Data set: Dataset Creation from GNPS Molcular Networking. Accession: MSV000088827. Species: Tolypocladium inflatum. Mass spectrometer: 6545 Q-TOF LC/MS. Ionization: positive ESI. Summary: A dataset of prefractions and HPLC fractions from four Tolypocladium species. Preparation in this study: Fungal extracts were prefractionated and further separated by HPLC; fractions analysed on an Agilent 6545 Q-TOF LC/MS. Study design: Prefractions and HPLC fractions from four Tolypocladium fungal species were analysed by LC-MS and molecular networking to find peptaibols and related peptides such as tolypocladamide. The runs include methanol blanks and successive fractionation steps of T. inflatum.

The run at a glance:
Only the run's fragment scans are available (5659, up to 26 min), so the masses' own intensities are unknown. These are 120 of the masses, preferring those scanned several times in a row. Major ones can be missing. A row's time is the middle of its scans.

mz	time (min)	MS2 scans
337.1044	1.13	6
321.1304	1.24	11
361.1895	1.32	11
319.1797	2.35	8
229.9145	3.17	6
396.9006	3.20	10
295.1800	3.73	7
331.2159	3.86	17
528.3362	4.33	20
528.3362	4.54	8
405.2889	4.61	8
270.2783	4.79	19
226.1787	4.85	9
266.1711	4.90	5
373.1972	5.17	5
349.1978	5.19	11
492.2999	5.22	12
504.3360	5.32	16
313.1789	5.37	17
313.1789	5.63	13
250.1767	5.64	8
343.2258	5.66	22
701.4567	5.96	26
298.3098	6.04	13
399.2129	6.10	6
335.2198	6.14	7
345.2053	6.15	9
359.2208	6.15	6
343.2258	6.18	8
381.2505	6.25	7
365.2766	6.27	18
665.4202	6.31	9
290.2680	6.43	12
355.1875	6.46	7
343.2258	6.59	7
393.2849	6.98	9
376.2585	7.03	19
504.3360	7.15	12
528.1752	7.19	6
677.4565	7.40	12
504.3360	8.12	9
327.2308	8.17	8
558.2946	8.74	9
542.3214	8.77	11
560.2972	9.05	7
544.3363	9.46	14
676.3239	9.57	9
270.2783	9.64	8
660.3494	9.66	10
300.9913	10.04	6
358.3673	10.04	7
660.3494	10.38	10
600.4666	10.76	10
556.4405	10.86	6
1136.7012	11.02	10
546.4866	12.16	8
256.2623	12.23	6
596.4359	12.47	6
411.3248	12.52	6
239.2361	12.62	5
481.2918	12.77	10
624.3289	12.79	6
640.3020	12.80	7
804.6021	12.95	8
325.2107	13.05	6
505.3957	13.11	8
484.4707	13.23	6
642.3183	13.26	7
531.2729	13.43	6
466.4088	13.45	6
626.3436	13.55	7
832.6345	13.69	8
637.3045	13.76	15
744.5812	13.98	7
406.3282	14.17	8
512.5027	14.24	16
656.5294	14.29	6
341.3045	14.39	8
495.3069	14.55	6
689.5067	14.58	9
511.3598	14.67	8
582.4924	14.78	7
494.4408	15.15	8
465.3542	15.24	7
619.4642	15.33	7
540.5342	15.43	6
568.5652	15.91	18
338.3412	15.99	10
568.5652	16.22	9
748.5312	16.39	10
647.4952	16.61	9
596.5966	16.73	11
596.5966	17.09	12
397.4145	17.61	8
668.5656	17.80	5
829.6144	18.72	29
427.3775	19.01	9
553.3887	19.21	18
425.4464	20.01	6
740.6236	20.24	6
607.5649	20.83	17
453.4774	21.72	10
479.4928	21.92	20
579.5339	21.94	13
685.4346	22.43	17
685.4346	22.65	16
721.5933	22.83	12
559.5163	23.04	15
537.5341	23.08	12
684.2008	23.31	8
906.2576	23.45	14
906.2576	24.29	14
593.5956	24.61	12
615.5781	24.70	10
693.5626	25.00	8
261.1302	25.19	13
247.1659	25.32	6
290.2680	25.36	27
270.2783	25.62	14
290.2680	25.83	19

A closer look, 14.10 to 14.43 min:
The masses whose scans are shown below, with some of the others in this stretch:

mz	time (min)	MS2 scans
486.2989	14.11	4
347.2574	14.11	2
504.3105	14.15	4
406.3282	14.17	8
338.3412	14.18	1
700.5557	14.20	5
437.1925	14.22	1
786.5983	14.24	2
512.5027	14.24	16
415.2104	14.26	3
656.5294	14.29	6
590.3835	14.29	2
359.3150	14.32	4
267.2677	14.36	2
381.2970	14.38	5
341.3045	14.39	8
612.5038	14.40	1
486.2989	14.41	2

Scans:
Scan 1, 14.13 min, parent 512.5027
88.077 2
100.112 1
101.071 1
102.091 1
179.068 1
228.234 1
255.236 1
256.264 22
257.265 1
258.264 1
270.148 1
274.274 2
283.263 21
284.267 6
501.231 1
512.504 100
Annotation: The ion is C32H66NO3+. (p = 0.94). Likely class: Fatty Acyls.
Annotated peaks: 88.077 C4H10NO+; 100.112 C6H14N+; 102.091 C5H12NO+; 256.264 C16H34NO+; 274.274 C16H36NO2+; 283.263 C18H35O2+; 512.504 precursor

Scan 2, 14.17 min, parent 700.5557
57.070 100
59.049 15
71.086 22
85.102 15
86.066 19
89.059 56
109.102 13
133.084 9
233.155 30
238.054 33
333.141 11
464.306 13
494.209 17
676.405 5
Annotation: [M+NH4]+ of C36H74O11; a weak lead is CCCCCCCCCCCCCCCCOCCOCCOCCOCCOCCOCCOCCOCCOCCOCCO or something close to it. (p = 0.58).
Annotated peaks: 57.070 C4H9+; 59.049 C3H7O+; 71.086 C5H11+; 85.102 C6H13+; 89.059 C4H9O2+; 109.102 C8H13+; 233.155 C15H21O2+; 333.141 C11H25O11+

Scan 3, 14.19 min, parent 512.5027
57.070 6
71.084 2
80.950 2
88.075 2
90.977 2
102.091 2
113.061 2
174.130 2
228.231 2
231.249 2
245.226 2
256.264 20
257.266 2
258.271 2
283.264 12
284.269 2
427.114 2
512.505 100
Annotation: The ion is C32H66NO3+. (p = 0.96). Likely class: Fatty Acyls.
Annotated peaks: 57.070 C4H9+; 88.075 C4H10NO+; 102.091 C5H12NO+; 245.226 C18H29+; 256.264 C16H34NO+; 283.264 C18H35O2+; 512.505 precursor
Chance of each structure for C32H62O3 [M+NH4]+: 17-oxodotriacontanoic acid, CCCCCCCCCCCCCCCC(=O)CCCCCCCCCCCCCCCC(=O)O: 0.10; 10-oxodotriacontanoic acid, CCCCCCCCCCCCCCCCCCCCCCC(=O)CCCCCCCCC(=O)O: 0.05; something else: 0.85

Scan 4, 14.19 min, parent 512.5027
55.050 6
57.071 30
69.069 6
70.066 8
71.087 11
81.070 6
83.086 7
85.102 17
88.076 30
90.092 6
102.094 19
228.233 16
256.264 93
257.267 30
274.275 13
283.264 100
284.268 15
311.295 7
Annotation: The ion is C32H66NO3+. (p = 0.99).
Annotated peaks: 69.069 C5H9+; 81.070 C6H9+; 83.086 C6H11+; 85.102 C6H13+; 228.233 C14H30NO+; 256.264 C16H34NO+; 274.275 C16H36NO2+; 283.264 C18H35O2+; 311.295 C20H39O2+

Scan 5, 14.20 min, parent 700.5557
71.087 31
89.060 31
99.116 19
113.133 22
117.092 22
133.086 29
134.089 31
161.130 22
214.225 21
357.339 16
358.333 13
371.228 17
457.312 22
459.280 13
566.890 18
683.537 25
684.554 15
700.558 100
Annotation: Ion formula probably C36H78NO11+.

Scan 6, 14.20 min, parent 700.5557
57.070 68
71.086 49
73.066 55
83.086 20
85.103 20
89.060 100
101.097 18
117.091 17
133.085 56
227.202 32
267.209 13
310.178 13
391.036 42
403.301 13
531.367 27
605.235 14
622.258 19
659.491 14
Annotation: Ion C36H78NO11+, likely [M+NH4]+ of C36H74O11; structure open. (p = 0.75). Likely class: Organooxygen compounds.
Annotated peaks: 57.070 C4H9+; 71.086 C5H11+; 83.086 C6H11+; 89.060 C4H9O2+; 101.097 C6H13O+; 117.091 C6H13O2+; 133.085 C6H13O3+; 227.202 C14H27O2+; 310.178 C17H26O5+•
Chance of each structure for C36H74O11 [M+NH4]+: CCCCCCCCCCCCCCCCOCCOCCOCCOCCOCCOCCOCCOCCOCCOCCO: 0.45; CCCCCCCCCCCCOCCOCCOCCOCCOCCOCCOCCOCCOCCOCCOCCCC: 0.08; CCCCCCCCOCCOCCOCCOCCOCCOCCOCCOCCOCCOCCOCCCCCCCC: 0.05; something else: 0.42

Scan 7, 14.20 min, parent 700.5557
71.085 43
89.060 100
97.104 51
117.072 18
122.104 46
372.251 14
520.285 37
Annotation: [M+NH4]+ of C36H74O11; a weak lead is CCCCCCCCCCCCCCCCOCCOCCOCCOCCOCCOCCOCCOCCOCCOCCO or something close to it.

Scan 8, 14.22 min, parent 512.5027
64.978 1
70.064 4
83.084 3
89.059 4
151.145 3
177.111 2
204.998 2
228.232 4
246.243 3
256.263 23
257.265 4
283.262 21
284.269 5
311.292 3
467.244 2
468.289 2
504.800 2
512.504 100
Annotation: Ion formula probably C32H66NO3+. A better scan would help confirm this. (p = 0.80).
Annotated peaks: 228.232 C14H30NO+; 246.243 C14H32NO2+; 256.263 C16H34NO+; 283.262 C18H35O2+; 512.504 precursor

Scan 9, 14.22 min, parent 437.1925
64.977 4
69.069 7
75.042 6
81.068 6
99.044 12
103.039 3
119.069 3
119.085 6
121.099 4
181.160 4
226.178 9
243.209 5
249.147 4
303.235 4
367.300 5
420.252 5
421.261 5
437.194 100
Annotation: Ion formula probably C24H30NaO6+.

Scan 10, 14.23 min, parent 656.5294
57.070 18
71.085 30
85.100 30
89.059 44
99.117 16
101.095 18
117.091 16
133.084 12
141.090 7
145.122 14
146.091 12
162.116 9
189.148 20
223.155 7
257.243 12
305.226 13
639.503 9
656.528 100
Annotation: Ion C34H74NO10+, likely [M+NH4]+ of C34H70O10; structure open. (p = 0.79). Likely class: Organooxygen compounds.
Annotated peaks: 57.070 C4H9+; 71.085 C5H11+; 85.100 C6H13+; 99.117 C7H15+; 117.091 C6H13O2+; 145.122 C8H17O2+; 223.155 C10H23O5+; 305.226 C23H29+; 639.503 C34H71O10+ loss of NH3; 656.528 precursor
Chance of each structure for C34H70O10 [M+NH4]+: CCCCCCCCCCCCCCCCOCCOCCOCCOCCOCCOCCOCCOCCOCCO: 0.38; CCCCCCCCCCCCOCCOCCOCCOCCOCCOCCOCCOCCOCCOCCCC: 0.10; something else: 0.52

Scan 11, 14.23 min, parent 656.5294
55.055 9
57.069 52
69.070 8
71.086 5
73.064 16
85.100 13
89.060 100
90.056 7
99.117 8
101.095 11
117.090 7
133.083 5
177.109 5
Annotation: Ion C34H74NO10+, likely [M+NH4]+ of C34H70O10; structure open. A better scan would help confirm this. (p = 0.76).
Annotated peaks: 55.055 C4H7+; 57.069 C4H9+; 69.070 C5H9+; 71.086 C5H11+; 73.064 C4H9O+; 99.117 C7H15+; 101.095 C6H13O+
Chance of each structure for C34H70O10 [M+NH4]+: CCCCCCCCCCCCCCCCOCCOCCOCCOCCOCCOCCOCCOCCOCCO: 0.40; CCCCCCCCCCCCOCCOCCOCCOCCOCCOCCOCCOCCOCCOCCCC: 0.08; something else: 0.52

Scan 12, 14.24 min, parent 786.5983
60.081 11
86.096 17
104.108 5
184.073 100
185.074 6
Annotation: Level 3: PC 36:2 | C44H84NO8P | [M+H]+.
Annotated peaks: 60.081 C3H10N+; 104.108 C5H14NO+; 184.073 C5H15NO4P+

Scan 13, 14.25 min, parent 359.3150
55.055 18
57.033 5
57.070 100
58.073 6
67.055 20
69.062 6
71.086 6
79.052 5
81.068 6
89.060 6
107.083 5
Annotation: A weak lead: MG 18:0, C21H42O4, [M+H]+. (p = 0.59).
Annotated peaks: 55.055 C4H7+; 57.033 C3H5O+; 57.070 C4H9+; 67.055 C5H7+; 71.086 C5H11+

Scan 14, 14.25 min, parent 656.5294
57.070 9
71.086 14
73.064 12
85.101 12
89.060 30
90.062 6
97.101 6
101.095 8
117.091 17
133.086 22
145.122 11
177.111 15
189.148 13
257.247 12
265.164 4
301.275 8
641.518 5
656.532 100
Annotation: Ion C34H74NO10+, likely [M+NH4]+ of C34H70O10; structure open. (p = 0.81). Likely class: Organooxygen compounds.
Annotated peaks: 57.070 C4H9+; 71.086 C5H11+; 85.101 C6H13+; 97.101 C7H13+; 101.095 C6H13O+; 117.091 C6H13O2+; 145.122 C8H17O2+; 189.148 C10H21O3+; 257.247 C16H33O2+; 265.164 C12H25O6+; 301.275 C18H37O3+; 656.532 precursor
Chance of each structure for C34H70O10 [M+NH4]+: CCCCCCCCCCCCCCCCOCCOCCOCCOCCOCCOCCOCCOCCOCCO: 0.49; CCCCCCCCCCCCOCCOCCOCCOCCOCCOCCOCCOCCOCCOCCCC: 0.10; something else: 0.41

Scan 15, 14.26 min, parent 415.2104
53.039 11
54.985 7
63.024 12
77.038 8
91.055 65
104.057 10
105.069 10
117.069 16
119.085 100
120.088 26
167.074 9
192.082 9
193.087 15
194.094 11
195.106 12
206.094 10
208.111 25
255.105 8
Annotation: The ion is C24H31O6+. (p = 0.98).
Annotated peaks: 53.039 C4H5+; 63.024 C5H3+; 91.055 C7H7+; 117.069 C9H9+; 119.085 C9H11+; 193.087 C11H13O3+; 194.094 C11H14O3+•

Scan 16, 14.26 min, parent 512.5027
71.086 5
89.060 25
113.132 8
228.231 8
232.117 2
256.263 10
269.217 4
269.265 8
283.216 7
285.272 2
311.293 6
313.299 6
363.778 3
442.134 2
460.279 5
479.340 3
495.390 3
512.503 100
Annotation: Ion formula probably C32H66NO3+. (p = 0.81).
Annotated peaks: 71.086 C5H11+; 113.132 C8H17+; 256.263 C16H34NO+; 512.503 precursor

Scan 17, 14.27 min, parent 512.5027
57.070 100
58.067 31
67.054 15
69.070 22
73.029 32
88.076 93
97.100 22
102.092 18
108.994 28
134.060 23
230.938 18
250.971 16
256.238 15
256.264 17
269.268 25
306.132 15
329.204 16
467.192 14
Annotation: The ion is C32H66NO3+. (p = 0.90).
Annotated peaks: 57.070 C4H9+; 67.054 C5H7+; 69.070 C5H9+; 73.029 C3H5O2+; 256.264 C16H34NO+

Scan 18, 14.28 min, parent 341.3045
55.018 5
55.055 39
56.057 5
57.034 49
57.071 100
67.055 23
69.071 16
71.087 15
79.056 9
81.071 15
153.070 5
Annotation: Elutes with scan 13, and the two masses fit one molecule, C21H42O4, as [M+H]+ there and [M+H-H2O]+ here. That would make the ion C21H41O3+.

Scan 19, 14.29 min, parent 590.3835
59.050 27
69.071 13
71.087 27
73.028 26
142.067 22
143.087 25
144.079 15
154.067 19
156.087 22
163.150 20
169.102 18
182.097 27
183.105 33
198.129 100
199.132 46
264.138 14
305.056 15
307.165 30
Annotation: Low-mass fragments fit 169.102 C13H13+, 73.028 C3H5O2+. No formula scored well. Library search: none.

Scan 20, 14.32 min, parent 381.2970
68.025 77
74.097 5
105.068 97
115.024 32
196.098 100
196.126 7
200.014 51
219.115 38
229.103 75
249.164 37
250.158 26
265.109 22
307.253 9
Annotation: Appears at about the same time as scan 13, and together they fit one molecule, C21H42O4, as [M+H]+ there and [M+Na]+ here. That would make the ion C21H42NaO4+.

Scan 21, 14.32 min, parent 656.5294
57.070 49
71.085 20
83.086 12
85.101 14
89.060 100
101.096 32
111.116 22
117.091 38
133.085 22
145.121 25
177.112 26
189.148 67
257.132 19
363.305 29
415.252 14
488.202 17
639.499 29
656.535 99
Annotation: Ion C34H74NO10+, likely [M+NH4]+ of C34H70O10; structure open. (p = 0.89). Likely class: Organooxygen compounds.
Annotated peaks: 57.070 C4H9+; 83.086 C6H11+; 85.101 C6H13+; 101.096 C6H13O+; 111.116 C8H15+; 117.091 C6H13O2+; 189.148 C10H21O3+; 656.535 precursor

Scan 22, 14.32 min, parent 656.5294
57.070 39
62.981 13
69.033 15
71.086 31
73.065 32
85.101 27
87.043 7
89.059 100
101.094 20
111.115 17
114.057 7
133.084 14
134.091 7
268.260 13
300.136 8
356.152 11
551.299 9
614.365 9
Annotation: [M+NH4]+ of C34H70O10; a weak lead is CCCCCCCCCCCCCCCCOCCOCCOCCOCCOCCOCCOCCOCCOCCO or something close to it. (p = 0.68). Likely class: Organooxygen compounds.
Annotated peaks: 57.070 C4H9+; 69.033 C4H5O+; 71.086 C5H11+; 73.065 C4H9O+; 85.101 C6H13+; 87.043 C4H7O2+

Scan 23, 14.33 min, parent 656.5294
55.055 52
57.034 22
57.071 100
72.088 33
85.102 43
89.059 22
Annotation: Ion formula probably C34H74NO10+. (p = 0.55).
Annotated peaks: 55.055 C4H7+; 57.034 C3H5O+; 57.071 C4H9+; 85.102 C6H13+
Chance of each structure for C34H70O10 [M+NH4]+: CCCCCCCCCCCCCCCCOCCOCCOCCOCCOCCOCCOCCOCCOCCO: 0.16; something else: 0.84

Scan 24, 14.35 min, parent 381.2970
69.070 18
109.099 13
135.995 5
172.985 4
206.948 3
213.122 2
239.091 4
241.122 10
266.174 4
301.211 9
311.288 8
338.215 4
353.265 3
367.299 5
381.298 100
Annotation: Comes out with scan 13, and the two masses fit one molecule, C21H42O4, as [M+H]+ there and [M+Na]+ here. The ion is then C21H42NaO4+.

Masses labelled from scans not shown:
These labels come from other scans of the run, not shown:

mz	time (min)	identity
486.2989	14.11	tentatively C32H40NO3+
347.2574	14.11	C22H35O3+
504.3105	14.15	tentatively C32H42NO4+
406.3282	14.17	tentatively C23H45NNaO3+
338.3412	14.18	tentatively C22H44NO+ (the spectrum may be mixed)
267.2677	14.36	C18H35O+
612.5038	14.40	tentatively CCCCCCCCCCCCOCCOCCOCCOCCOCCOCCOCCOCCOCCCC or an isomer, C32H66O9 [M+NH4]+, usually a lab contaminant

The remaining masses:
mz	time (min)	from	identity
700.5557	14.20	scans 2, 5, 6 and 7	tentatively CCCCCCCCCCCCCCCCOCCOCCOCCOCCOCCOCCOCCOCCOCCOCCO or an isomer, C36H74O11 [M+NH4]+, usually a lab contaminant
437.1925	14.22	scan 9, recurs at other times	tentatively C24H30NaO6+ (perhaps background, or a peak's tail)
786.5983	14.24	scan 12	PC 36:2, C44H84NO8P [M+H]+
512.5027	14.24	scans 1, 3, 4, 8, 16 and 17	C32H66NO3+
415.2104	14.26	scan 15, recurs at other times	C24H31O6+ (perhaps background, or a peak's tail)
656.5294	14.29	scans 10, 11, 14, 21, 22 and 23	tentatively CCCCCCCCCCCCCCCCOCCOCCOCCOCCOCCOCCOCCOCCOCCO or an isomer, C34H70O10 [M+NH4]+, usually a lab contaminant
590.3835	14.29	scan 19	unassigned
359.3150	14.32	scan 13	tentatively MG 18:0, C21H42O4 [M+H]+
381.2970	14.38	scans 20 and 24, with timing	probably [M+Na]+ of the molecule that gives 359.3150 (tentatively MG 18:0)
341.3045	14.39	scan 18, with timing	probably [M+H-H2O]+ of the molecule that gives 359.3150 (tentatively MG 18:0)
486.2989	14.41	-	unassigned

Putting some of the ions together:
- At 14.32 min, 3 masses probably come from one molecule, tentatively MG 18:0 (C21H42O4): 359.3150 [M+H]+, 381.2970 [M+Na]+ and 341.3045 [M+H-H2O]+.